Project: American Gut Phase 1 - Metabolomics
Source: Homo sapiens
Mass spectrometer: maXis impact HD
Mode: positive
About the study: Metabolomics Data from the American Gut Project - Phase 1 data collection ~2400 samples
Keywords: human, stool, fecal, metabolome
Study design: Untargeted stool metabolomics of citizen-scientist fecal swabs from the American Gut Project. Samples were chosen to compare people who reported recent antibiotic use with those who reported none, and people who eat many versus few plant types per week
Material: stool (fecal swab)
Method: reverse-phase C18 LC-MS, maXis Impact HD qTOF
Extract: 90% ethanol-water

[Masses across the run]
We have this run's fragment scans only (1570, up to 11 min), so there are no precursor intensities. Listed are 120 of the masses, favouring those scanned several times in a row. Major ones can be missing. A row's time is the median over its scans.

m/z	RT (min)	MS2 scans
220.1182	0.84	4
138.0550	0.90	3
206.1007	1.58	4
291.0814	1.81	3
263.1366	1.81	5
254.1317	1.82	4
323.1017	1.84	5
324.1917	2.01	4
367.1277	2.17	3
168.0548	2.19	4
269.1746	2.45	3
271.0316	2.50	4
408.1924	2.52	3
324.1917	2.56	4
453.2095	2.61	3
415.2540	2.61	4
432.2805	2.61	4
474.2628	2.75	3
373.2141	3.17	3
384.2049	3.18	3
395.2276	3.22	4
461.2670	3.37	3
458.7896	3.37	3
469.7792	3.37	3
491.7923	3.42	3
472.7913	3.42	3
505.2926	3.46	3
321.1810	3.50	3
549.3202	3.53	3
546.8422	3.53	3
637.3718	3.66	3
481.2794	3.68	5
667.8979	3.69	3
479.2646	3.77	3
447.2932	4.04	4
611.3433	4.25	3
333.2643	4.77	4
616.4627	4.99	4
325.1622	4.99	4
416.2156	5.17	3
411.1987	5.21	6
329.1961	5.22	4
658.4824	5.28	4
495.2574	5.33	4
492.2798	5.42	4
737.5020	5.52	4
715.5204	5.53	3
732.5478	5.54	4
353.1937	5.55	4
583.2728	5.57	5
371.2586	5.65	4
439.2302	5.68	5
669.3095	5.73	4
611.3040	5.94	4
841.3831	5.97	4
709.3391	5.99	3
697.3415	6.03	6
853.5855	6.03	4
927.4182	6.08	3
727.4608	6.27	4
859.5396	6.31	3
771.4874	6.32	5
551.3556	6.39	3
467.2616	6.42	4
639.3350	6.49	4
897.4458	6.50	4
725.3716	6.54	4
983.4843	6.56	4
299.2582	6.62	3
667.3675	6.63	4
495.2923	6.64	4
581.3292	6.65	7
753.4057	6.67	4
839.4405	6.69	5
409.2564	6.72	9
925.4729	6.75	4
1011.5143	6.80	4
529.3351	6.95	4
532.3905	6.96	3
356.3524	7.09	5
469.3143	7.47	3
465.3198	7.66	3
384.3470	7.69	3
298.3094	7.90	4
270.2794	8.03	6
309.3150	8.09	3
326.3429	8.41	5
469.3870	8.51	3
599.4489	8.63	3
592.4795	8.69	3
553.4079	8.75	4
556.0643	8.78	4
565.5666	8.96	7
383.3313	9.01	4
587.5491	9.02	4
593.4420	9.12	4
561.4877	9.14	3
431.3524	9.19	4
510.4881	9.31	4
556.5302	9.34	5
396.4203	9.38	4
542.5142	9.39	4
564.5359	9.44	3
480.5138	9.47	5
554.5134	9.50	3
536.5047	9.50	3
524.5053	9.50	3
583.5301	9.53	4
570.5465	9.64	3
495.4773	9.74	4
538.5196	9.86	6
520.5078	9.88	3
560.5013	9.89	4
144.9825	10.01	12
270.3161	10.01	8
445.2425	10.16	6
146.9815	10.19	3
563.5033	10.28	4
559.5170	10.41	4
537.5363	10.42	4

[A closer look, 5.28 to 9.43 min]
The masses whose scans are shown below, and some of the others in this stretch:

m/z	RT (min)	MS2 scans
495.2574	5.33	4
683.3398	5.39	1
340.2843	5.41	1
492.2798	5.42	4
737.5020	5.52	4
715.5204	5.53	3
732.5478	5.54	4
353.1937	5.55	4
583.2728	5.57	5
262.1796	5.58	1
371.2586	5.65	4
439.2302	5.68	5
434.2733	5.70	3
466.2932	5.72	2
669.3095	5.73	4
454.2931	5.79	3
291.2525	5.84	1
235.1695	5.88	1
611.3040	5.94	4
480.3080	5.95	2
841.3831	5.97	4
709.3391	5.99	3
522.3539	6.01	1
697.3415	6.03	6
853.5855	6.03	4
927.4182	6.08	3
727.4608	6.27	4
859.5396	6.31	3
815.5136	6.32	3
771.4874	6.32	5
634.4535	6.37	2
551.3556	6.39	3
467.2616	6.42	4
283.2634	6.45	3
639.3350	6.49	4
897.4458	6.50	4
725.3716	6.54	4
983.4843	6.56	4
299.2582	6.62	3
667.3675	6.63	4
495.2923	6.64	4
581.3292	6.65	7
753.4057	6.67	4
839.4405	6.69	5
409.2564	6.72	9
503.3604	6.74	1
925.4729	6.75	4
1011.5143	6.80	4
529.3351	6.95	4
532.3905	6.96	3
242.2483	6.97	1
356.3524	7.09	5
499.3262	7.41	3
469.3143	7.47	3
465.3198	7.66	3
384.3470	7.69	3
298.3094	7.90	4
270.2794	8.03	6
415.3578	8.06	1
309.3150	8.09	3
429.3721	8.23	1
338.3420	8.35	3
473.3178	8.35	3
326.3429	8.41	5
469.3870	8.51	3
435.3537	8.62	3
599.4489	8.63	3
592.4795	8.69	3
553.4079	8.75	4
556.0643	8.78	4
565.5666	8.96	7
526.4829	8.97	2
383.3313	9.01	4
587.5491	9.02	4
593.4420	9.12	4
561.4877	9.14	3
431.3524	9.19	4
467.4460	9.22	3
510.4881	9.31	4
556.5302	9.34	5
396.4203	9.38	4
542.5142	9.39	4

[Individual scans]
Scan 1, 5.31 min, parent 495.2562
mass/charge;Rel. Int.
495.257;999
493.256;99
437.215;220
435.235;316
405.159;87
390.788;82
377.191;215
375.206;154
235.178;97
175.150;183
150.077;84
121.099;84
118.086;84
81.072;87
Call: Best ion formula, uncertain: C24H40NaO9+.

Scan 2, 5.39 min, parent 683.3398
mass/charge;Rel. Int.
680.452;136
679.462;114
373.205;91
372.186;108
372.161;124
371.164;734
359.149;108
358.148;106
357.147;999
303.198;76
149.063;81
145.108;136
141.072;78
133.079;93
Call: [M+NH4]+ of C33H47NO13; best candidate, uncertain: Natamycin, CC1CC=CC=CC=CC=CC(OC2OC(C)C(O)C(N)C2O)CC2OC(O)(CC(O)CC3OC3C=CC(=O)O1)CC(O)C2C(=O)O. This scan alone may not settle the call. Estimated probability 0.54.
Ranked candidates for C33H47NO13 [M+NH4]+: Natamycin, CC1CC=CC=CC=CC=CC(OC2OC(C)C(O)C(N)C2O)CC2OC(O)(CC(O)CC3OC3C=CC(=O)O1)CC(O)C2C(=O)O 0.54; none of these 0.46
Peak assignments: 357.147: C24H21O3+; 372.186: C14H30NO10+; 373.205: C15H33O10+

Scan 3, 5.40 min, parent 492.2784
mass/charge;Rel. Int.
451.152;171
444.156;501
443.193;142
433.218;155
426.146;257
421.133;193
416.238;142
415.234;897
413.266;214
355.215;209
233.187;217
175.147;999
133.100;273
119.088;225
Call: Ion formula C23H42NO10+; adduct and structure open. This scan alone may not settle the call.

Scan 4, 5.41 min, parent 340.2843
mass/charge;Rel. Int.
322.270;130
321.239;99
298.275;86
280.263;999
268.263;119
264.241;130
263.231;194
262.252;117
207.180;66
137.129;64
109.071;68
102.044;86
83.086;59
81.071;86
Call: C20H38NO3+; most likely C20H37NO3 as [M+H]+. No structure assigned. Estimated probability 0.80.
Peak assignments: 83.086: C6H11+; 262.252: C18H32N+ (C2H6O3 lost); 268.263: C17H34NO+ (C3H4O2 lost); 280.263: C18H34NO+ (C2H4O2 lost); 298.275: C18H36NO2+ (C2H2O lost)

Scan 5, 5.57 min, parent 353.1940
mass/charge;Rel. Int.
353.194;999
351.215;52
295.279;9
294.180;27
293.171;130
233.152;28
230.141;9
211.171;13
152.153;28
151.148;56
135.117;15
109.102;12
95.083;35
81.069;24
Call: C17H30NaO6+; most likely C17H30O6 as [M+Na]+. No structure assigned. Estimated probability 0.96.
Ranked candidates for C17H30O6 [M+Na]+: (3,7-diacetyloxy-2,8-dimethylnonan-5-yl) acetate, CC(=O)OC(CC(OC(C)=O)C(C)C)CC(OC(C)=O)C(C)C 0.11; 2,2-bis(acetyloxymethyl)nonyl acetate, CCCCCCCC(COC(C)=O)(COC(C)=O)COC(C)=O 0.11; none of these 0.78
Peak assignments: 109.102: C8H13+; 135.117: C10H15+; 151.148: C11H19+; 233.152: C15H21O2+; 293.171: C15H26NaO4+ (C2H4O2 lost); 353.194: C17H30NaO6+ (precursor)

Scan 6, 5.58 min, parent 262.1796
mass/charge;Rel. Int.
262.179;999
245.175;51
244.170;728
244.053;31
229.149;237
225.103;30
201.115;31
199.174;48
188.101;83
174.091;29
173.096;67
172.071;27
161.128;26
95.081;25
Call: Ion formula C16H24NO2+; adduct and structure open. Estimated probability 0.92.
Ranked candidates for C16H23NO2 [M+H]+: Acrifoline, CC1CC23C4=CCCN2CCCC3C(O)CC4C1=O 0.14; CC1=CC2CC(=O)C3CCCN4CCCC2(O)C34C1 0.09; O=C1CC2C=C(CO)CC34C1CCCN3CCCC24 0.06; CC1CC2=CC(=O)C3CCCN4CCCC23C4(O)C1 0.03; none of these 0.68
Peak assignments: 173.096: C12H13O+ (C4H11NO lost); 244.170: C16H22NO+ (H2O lost); 262.179: C16H24NO2+ (precursor)

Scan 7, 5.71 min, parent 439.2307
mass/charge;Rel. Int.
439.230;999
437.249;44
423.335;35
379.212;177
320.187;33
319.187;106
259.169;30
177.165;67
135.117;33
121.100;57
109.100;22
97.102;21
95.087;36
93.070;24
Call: C21H36NaO8+; most likely C21H36O8 as [M+Na]+. No structure assigned. Estimated probability 0.94.
Peak assignments: 93.070: C7H9+; 97.102: C7H13+; 109.100: C8H13+; 121.100: C9H13+; 135.117: C10H15+; 319.187: C17H28NaO4+; 379.212: C21H31O6+; 439.230: C21H36NaO8+ (precursor)

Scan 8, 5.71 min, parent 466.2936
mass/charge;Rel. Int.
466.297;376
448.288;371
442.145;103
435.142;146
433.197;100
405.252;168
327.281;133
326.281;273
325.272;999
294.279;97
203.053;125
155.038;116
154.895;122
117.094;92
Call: lysophosphatidylethanolamine; LPE 17:1; C22H44NO7P; [M+H]+.
Peak assignments: 294.279: C19H36NO+; 325.272: C20H37O3+; 466.297: C22H45NO7P+ (precursor)

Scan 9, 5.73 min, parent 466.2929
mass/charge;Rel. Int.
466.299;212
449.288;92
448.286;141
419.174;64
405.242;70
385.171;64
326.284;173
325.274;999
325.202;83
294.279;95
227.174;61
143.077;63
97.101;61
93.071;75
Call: [M+H]+ of LPE 17:1, C22H44NO7P (rule-based lipid annotation).
Peak assignments: 97.101: C7H13+; 294.279: C19H36NO+; 325.274: C20H37O3+; 405.242: C20H38O6P+ (C2H7NO lost)

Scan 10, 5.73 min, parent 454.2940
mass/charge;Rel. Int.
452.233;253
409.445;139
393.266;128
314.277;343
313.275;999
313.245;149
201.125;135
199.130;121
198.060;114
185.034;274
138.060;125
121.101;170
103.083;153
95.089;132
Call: LPE 16:0, C21H44NO7P, [M+H]+; lysophosphatidylethanolamine by its class-specific fragments.
Peak assignments: 121.101: C9H13+; 313.275: C19H37O3+

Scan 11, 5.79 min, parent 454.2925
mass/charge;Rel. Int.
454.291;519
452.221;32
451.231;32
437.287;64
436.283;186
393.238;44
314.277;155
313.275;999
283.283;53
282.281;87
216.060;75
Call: Fragments are those of a lysophosphatidylethanolamine. Mass fits LPE 16:0, C21H44NO7P, as [M+H]+. Branching and the place of the chain on the backbone are not determined.
Peak assignments: 393.238: C19H38O6P+ (C2H7NO lost); 436.283: C21H43NO6P+ (H2O lost); 454.291: C21H45NO7P+ (precursor)

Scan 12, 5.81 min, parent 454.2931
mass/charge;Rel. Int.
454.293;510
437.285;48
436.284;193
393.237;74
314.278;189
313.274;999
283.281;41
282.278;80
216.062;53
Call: Level 3: LPE 16:0 | C21H44NO7P | [M+H]+. The spectrum gives chain length, not branching or attachment site.
Peak assignments: 216.062: C5H15NO6P+; 282.278: C18H36NO+; 313.274: C19H37O3+; 393.237: C19H38O6P+ (C2H7NO lost); 436.284: C21H43NO6P+ (H2O lost); 454.293: C21H45NO7P+ (precursor)

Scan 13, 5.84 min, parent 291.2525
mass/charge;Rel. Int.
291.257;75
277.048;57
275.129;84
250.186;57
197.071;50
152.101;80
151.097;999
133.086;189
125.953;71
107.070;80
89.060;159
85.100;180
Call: C16H35O4+; most likely C16H34O4 as [M+H]+. No structure assigned. Estimated probability 0.91.
Peak assignments: 85.100: C6H13+; 107.070: C4H11O3+; 151.097: C6H15O4+

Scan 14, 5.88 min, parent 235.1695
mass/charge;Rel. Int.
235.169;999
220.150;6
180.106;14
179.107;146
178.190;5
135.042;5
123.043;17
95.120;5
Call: [M+H]+ of C15H22O2: 3,5-Ditert-butyl-4-hydroxybenzaldehyde, CC(C)(C)c1cc(C=O)cc(C(C)(C)C)c1O. Estimated probability 0.91.
Ranked candidates for C15H22O2 [M+H]+: 3,5-Ditert-butyl-4-hydroxybenzaldehyde, CC(C)(C)c1cc(C=O)cc(C(C)(C)C)c1O 0.91; 3,5-Di-tert-butylsalicylaldehyde, CC(C)(C)c1cc(C=O)c(O)c(C(C)(C)C)c1 0.05; none of these 0.04
Peak assignments: 123.043: C7H7O2+; 179.107: C11H15O2+ (C4H8 lost); 235.169: C15H23O2+ (precursor)

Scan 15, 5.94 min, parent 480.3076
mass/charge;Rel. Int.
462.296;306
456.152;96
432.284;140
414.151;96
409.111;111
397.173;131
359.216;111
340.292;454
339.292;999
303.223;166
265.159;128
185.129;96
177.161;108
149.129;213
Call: Level 3: LPE 18:1 | C23H46NO7P | [M+H]+. The chain is known only by its carbons and double bonds.
Peak assignments: 359.216: C15H36O7P+; 432.284: C22H43NO5P+ (CH4O2 lost); 462.296: C23H45NO6P+ (H2O lost)

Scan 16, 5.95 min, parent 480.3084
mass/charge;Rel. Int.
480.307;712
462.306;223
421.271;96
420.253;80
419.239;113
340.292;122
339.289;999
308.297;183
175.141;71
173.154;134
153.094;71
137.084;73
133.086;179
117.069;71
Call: Level 3: LPE 18:1 | C23H46NO7P | [M+H]+.
Peak assignments: 117.069: C9H9+; 133.086: C6H13O3+; 339.289: C21H39O3+; 420.253: C20H39NO6P+ (C3H8O lost); 421.271: C21H42O6P+ (C2H5NO lost); 480.307: C23H47NO7P+ (precursor)

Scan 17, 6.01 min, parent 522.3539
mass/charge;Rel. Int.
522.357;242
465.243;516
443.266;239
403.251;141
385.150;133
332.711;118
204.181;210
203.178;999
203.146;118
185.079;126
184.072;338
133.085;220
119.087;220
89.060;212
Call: Level 3: LPC 18:1 | C26H52NO7P | [M+H]+.
Peak assignments: 184.072: C5H15NO4P+; 203.178: C15H23+; 522.357: C26H53NO7P+ (precursor)

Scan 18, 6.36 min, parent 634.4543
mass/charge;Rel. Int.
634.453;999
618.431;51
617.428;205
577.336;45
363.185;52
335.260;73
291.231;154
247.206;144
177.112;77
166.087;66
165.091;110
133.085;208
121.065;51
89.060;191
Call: Ion formula C33H64NO10+; adduct and structure open. Estimated probability 1.00.
Peak assignments: 89.060: C4H9O2+; 121.065: C8H9O+; 133.085: C6H13O3+; 165.091: C10H13O2+; 166.087: C9H12NO2+; 177.112: C8H17O4+; 247.206: C17H27O+; 291.231: C19H31O2+; 335.260: C24H33N+•; 617.428: C33H61O10+ (NH3 lost); 634.453: C33H64NO10+ (precursor)

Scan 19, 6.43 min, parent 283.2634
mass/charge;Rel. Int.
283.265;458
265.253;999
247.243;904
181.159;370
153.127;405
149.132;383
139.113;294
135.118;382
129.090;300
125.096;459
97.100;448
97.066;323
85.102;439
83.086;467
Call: Ion formula C18H35O2+; adduct and structure open. Estimated probability 1.00.
Peak assignments: 83.086: C6H11+; 85.102: C6H13+; 97.100: C7H13+; 125.096: C8H13O+; 129.090: C7H13O2+; 149.132: C11H17+; 153.127: C10H17O+; 181.159: C12H21O+; 247.243: C18H31+ (2 H2O lost); 265.253: C18H33O+ (H2O lost); 283.265: C18H35O2+ (precursor)

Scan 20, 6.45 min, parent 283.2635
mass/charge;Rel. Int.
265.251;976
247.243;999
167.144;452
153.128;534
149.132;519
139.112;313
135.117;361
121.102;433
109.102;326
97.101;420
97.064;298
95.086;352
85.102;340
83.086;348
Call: Ion formula C18H35O2+; adduct and structure open. Estimated probability 1.00.
Peak assignments: 83.086: C6H11+; 85.102: C6H13+; 95.086: C7H11+; 97.064: C6H9O+; 97.101: C7H13+; 109.102: C8H13+; 121.102: C9H13+; 135.117: C10H15+; 139.112: C9H15O+; 149.132: C11H17+; 153.128: C10H17O+; 167.144: C11H19O+; 247.243: C18H31+ (2 H2O lost); 265.251: C18H33O+ (H2O lost)

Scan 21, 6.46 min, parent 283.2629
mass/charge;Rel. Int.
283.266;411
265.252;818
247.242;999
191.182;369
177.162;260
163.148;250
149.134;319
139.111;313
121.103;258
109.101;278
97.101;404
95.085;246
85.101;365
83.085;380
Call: Ion formula C18H35O2+; adduct and structure open. Estimated probability 1.00.
Peak assignments: 83.085: C6H11+; 85.101: C6H13+; 95.085: C7H11+; 97.101: C7H13+; 109.101: C8H13+; 139.111: C9H15O+; 247.242: C18H31+ (2 H2O lost); 265.252: C18H33O+ (H2O lost)

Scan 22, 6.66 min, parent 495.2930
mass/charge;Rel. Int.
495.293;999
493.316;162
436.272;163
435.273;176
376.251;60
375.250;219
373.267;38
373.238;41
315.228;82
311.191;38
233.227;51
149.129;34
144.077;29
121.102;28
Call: C25H44NaO8+; most likely C25H44O8 as [M+Na]+. No structure assigned. Estimated probability 0.92.
Peak assignments: 121.102: C9H13+; 233.227: C17H29+; 315.228: C19H32NaO2+; 373.238: C23H33O4+; 375.250: C21H36NaO4+; 495.293: C25H44NaO8+ (precursor)

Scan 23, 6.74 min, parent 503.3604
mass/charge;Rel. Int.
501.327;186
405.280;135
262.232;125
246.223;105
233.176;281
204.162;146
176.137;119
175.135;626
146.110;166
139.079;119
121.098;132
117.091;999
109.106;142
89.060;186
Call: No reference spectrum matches. No confident formula. By mass alone: 89.060 C4H9O2+. Commonly read as 89.060 (polyethylene glycol unit), though other structures fit.

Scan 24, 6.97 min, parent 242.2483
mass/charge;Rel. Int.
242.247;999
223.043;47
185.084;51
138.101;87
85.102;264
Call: Ion formula C15H32NO+; adduct and structure open. Estimated probability 0.91.
Peak assignments: 85.102: C6H13+; 242.247: C15H32NO+ (precursor)

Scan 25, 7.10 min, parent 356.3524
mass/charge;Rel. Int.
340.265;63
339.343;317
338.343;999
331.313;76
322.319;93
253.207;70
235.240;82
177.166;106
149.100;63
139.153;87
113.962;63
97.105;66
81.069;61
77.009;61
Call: Ion formula C22H46NO2+; adduct and structure open. Estimated probability 0.99.
Peak assignments: 338.343: C22H44NO+ (H2O lost)

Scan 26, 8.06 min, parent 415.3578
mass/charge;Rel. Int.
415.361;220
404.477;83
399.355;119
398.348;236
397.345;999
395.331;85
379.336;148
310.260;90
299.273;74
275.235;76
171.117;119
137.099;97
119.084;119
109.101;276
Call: Ion formula C28H47O2+; adduct and structure open. Estimated probability 0.91.
Ranked candidates for C28H46O2 [M+H]+: C=C1C(=CC=C2CCCC3(C)C2CCC3C(C)CCC(C)C(C)C)CC(O)CC1O 0.20; zymosterol intermediate 1a, CC(C)=CCCC(C)C1CCC2C3=C(CCC21C)C1(C)CCC(O)C(CO)C1CC3 0.07; none of these 0.73
Peak assignments: 109.101: C8H13+; 171.117: C13H15+; 275.235: C19H31O+; 299.273: C22H35+; 379.336: C28H43+ (2 H2O lost); 397.345: C28H45O+ (H2O lost); 415.361: C28H47O2+ (precursor)

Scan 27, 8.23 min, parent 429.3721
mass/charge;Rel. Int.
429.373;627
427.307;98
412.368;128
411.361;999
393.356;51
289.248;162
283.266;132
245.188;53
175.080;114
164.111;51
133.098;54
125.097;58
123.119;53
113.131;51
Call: Ion formula C29H49O2+; adduct and structure open. Estimated probability 0.97.
Peak assignments: 411.361: C29H47O+ (H2O lost); 412.368: C29H48O+•; 429.373: C29H49O2+ (precursor)

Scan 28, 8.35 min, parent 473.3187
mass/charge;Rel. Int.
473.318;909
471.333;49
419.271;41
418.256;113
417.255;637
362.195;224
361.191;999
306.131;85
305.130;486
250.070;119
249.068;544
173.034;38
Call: C29H46O3P+; most likely C29H45O3P as [M+H]+. No structure assigned. Estimated probability 0.93. Likely class: Benzene and substituted derivatives.
Ranked candidates for C29H45O3P [M+H]+: CC(C)(C)c1ccc(OP(C)(=O)Oc2ccc(C(C)(C)C)cc2C(C)(C)C)c(C(C)(C)C)c1 0.25; bis(2,4-ditert-butylphenyl) methyl phosphite, COP(Oc1ccc(C(C)(C)C)cc1C(C)(C)C)Oc1ccc(C(C)(C)C)cc1C(C)(C)C 0.14; Cc1cc(C(C)(C)C)c(OP(O)Oc2ccc(C(C)(C)C)cc2C(C)(C)C)c(C(C)(C)C)c1 0.11; none of these 0.50
Peak assignments: 305.130: C17H22O3P+; 361.191: C21H30O3P+; 417.255: C25H38O3P+ (C4H8 lost); 419.271: C25H40O3P+ (C4H6 lost); 473.318: C29H46O3P+ (precursor)

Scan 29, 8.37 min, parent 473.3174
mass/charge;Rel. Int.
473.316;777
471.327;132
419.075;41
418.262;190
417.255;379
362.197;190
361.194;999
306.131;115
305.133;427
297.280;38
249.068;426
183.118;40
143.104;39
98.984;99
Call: C29H46O3P+; most likely C29H45O3P as [M+H]+. No structure assigned. Estimated probability 0.91.
Ranked candidates for C29H45O3P [M+H]+: CC(C)(C)c1ccc(OP(C)(=O)Oc2ccc(C(C)(C)C)cc2C(C)(C)C)c(C(C)(C)C)c1 0.25; bis(2,4-ditert-butylphenyl) methyl phosphite, COP(Oc1ccc(C(C)(C)C)cc1C(C)(C)C)Oc1ccc(C(C)(C)C)cc1C(C)(C)C 0.14; Cc1cc(C(C)(C)C)c(OP(O)Oc2ccc(C(C)(C)C)cc2C(C)(C)C)c(C(C)(C)C)c1 0.11; none of these 0.50
Peak assignments: 361.194: C21H30O3P+; 417.255: C25H38O3P+ (C4H8 lost); 418.262: C25H39O3P+•; 473.316: C29H46O3P+ (precursor)

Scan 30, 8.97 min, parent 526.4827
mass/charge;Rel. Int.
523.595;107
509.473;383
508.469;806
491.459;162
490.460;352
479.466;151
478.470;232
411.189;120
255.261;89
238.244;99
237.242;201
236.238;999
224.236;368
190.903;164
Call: Ion formula C32H64NO4+; adduct and structure open. Estimated probability 1.00.
Peak assignments: 224.236: C15H30N+; 236.238: C16H30N+; 490.460: C32H60NO2+ (2 H2O lost); 508.469: C32H62NO3+ (H2O lost)

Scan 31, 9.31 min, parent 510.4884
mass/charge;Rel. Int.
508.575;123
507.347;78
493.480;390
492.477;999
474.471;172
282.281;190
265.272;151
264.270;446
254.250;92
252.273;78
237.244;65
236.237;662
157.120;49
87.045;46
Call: Level 3: Cer 32:1;O2 | C32H63NO3 | [M+H]+.
Peak assignments: 236.237: C16H30N+; 492.477: C32H62NO2+ (H2O lost)

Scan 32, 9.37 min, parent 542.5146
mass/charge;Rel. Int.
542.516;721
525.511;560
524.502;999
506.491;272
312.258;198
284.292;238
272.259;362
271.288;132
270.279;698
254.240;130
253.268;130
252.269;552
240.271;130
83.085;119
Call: C33H68NO4+; most likely C33H67NO4 as [M+H]+. No structure assigned. Estimated probability 0.92.
Peak assignments: 83.085: C6H11+; 252.269: C17H34N+; 270.279: C17H36NO+; 272.259: C16H34NO2+; 506.491: C33H64NO2+ (2 H2O lost); 524.502: C33H66NO3+ (H2O lost); 542.516: C33H68NO4+ (precursor)

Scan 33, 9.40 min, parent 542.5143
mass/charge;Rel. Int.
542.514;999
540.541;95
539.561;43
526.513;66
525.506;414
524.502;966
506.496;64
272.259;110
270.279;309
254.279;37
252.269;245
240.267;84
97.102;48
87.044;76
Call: C33H68NO4+; most likely C33H67NO4 as [M+H]+. No structure assigned. Estimated probability 0.95. Likely class: Sphingolipids.
Peak assignments: 87.044: C4H7O2+; 240.267: C16H34N+; 252.269: C17H34N+; 270.279: C17H36NO+; 272.259: C16H34NO2+; 524.502: C33H66NO3+ (H2O lost); 542.514: C33H68NO4+ (precursor)

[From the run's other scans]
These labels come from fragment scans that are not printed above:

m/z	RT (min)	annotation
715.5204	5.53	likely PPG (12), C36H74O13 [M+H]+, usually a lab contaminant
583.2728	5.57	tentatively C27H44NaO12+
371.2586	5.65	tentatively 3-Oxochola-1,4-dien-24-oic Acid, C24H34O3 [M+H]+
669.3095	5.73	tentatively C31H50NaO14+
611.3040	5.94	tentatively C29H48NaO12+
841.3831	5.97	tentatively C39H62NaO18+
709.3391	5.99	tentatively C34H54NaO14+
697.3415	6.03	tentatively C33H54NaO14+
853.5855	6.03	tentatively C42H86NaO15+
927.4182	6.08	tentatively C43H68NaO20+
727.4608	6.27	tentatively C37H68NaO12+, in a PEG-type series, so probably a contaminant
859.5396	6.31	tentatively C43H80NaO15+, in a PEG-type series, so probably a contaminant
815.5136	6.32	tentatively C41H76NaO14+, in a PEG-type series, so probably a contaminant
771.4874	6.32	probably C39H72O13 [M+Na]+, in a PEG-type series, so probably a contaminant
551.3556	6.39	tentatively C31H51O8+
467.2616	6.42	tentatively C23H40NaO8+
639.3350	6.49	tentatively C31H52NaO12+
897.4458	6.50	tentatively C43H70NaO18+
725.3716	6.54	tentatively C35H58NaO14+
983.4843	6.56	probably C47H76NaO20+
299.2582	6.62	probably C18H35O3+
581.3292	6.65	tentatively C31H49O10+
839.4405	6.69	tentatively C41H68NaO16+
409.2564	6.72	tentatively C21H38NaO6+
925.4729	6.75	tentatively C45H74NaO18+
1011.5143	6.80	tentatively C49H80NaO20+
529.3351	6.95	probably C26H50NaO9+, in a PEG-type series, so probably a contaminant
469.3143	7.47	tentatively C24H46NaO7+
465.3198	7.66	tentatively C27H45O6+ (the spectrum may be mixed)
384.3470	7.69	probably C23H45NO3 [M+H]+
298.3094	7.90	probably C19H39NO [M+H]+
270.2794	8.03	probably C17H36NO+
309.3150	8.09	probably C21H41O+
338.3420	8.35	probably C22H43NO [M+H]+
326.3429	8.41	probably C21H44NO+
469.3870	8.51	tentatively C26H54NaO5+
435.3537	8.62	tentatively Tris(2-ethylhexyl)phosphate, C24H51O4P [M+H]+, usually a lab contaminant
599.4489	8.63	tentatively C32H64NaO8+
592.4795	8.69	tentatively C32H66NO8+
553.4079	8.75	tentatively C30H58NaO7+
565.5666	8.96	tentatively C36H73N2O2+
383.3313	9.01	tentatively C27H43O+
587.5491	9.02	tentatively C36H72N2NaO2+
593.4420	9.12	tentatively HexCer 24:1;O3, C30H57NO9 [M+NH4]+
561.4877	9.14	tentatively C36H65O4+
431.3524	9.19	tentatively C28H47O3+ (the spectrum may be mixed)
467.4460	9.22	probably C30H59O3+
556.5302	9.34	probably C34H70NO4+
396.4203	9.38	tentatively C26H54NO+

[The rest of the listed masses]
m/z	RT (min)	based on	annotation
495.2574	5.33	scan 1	tentatively C24H40NaO9+
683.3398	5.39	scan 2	tentatively Natamycin, C33H47NO13 [M+NH4]+
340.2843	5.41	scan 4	probably C20H37NO3 [M+H]+
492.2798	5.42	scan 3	probably C23H42NO10+
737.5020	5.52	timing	probably [M+Na]+ of the molecule that gives 715.5204 (likely PPG (12)), usually a lab contaminant
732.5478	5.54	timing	probably [M+NH4]+ of the molecule that gives 715.5204 (likely PPG (12)), usually a lab contaminant
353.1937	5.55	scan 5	probably C17H30O6 [M+Na]+
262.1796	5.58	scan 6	C16H24NO2+
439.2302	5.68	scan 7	probably C21H36O8 [M+Na]+
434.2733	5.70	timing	probably [M+NH4]+ of the molecule that gives 439.2302 (C21H36O8)
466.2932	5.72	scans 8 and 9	LPE 17:1, C22H44NO7P [M+H]+
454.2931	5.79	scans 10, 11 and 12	LPE 16:0, C21H44NO7P [M+H]+
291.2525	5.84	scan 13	probably C16H34O4 [M+H]+
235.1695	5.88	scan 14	3,5-Ditert-butyl-4-hydroxybenzaldehyde, C15H22O2 [M+H]+, usually a lab contaminant
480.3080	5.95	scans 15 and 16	LPE 18:1, C23H46NO7P [M+H]+
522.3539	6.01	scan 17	LPC 18:1, C26H52NO7P [M+H]+
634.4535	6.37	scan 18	C33H64NO10+, in a PEG-type series, so probably a contaminant
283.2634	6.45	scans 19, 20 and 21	C18H35O2+
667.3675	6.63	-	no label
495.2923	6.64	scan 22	probably C25H44O8 [M+Na]+
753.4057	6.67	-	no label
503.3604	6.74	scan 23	no label
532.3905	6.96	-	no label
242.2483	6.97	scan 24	C15H32NO+
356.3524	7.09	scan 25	C22H46NO2+
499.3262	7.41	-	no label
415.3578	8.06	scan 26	C28H47O2+
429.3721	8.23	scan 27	C29H49O2+
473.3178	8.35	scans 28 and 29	probably C29H45O3P [M+H]+
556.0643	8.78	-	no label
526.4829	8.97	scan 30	C32H64NO4+
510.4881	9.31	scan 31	Cer 32:1;O2, C32H63NO3 [M+H]+
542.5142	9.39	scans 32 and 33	probably C33H67NO4 [M+H]+

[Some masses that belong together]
- At 5.53 min, 3 masses probably come from one molecule, likely PPG (12) (C36H74O13), usually a lab contaminant: 715.5204 [M+H]+, 737.5020 [M+Na]+ and 732.5478 [M+NH4]+.
- At 5.68 min, 2 masses probably come from one molecule, C21H36O8: 439.2302 [M+Na]+ and 434.2733 [M+NH4]+.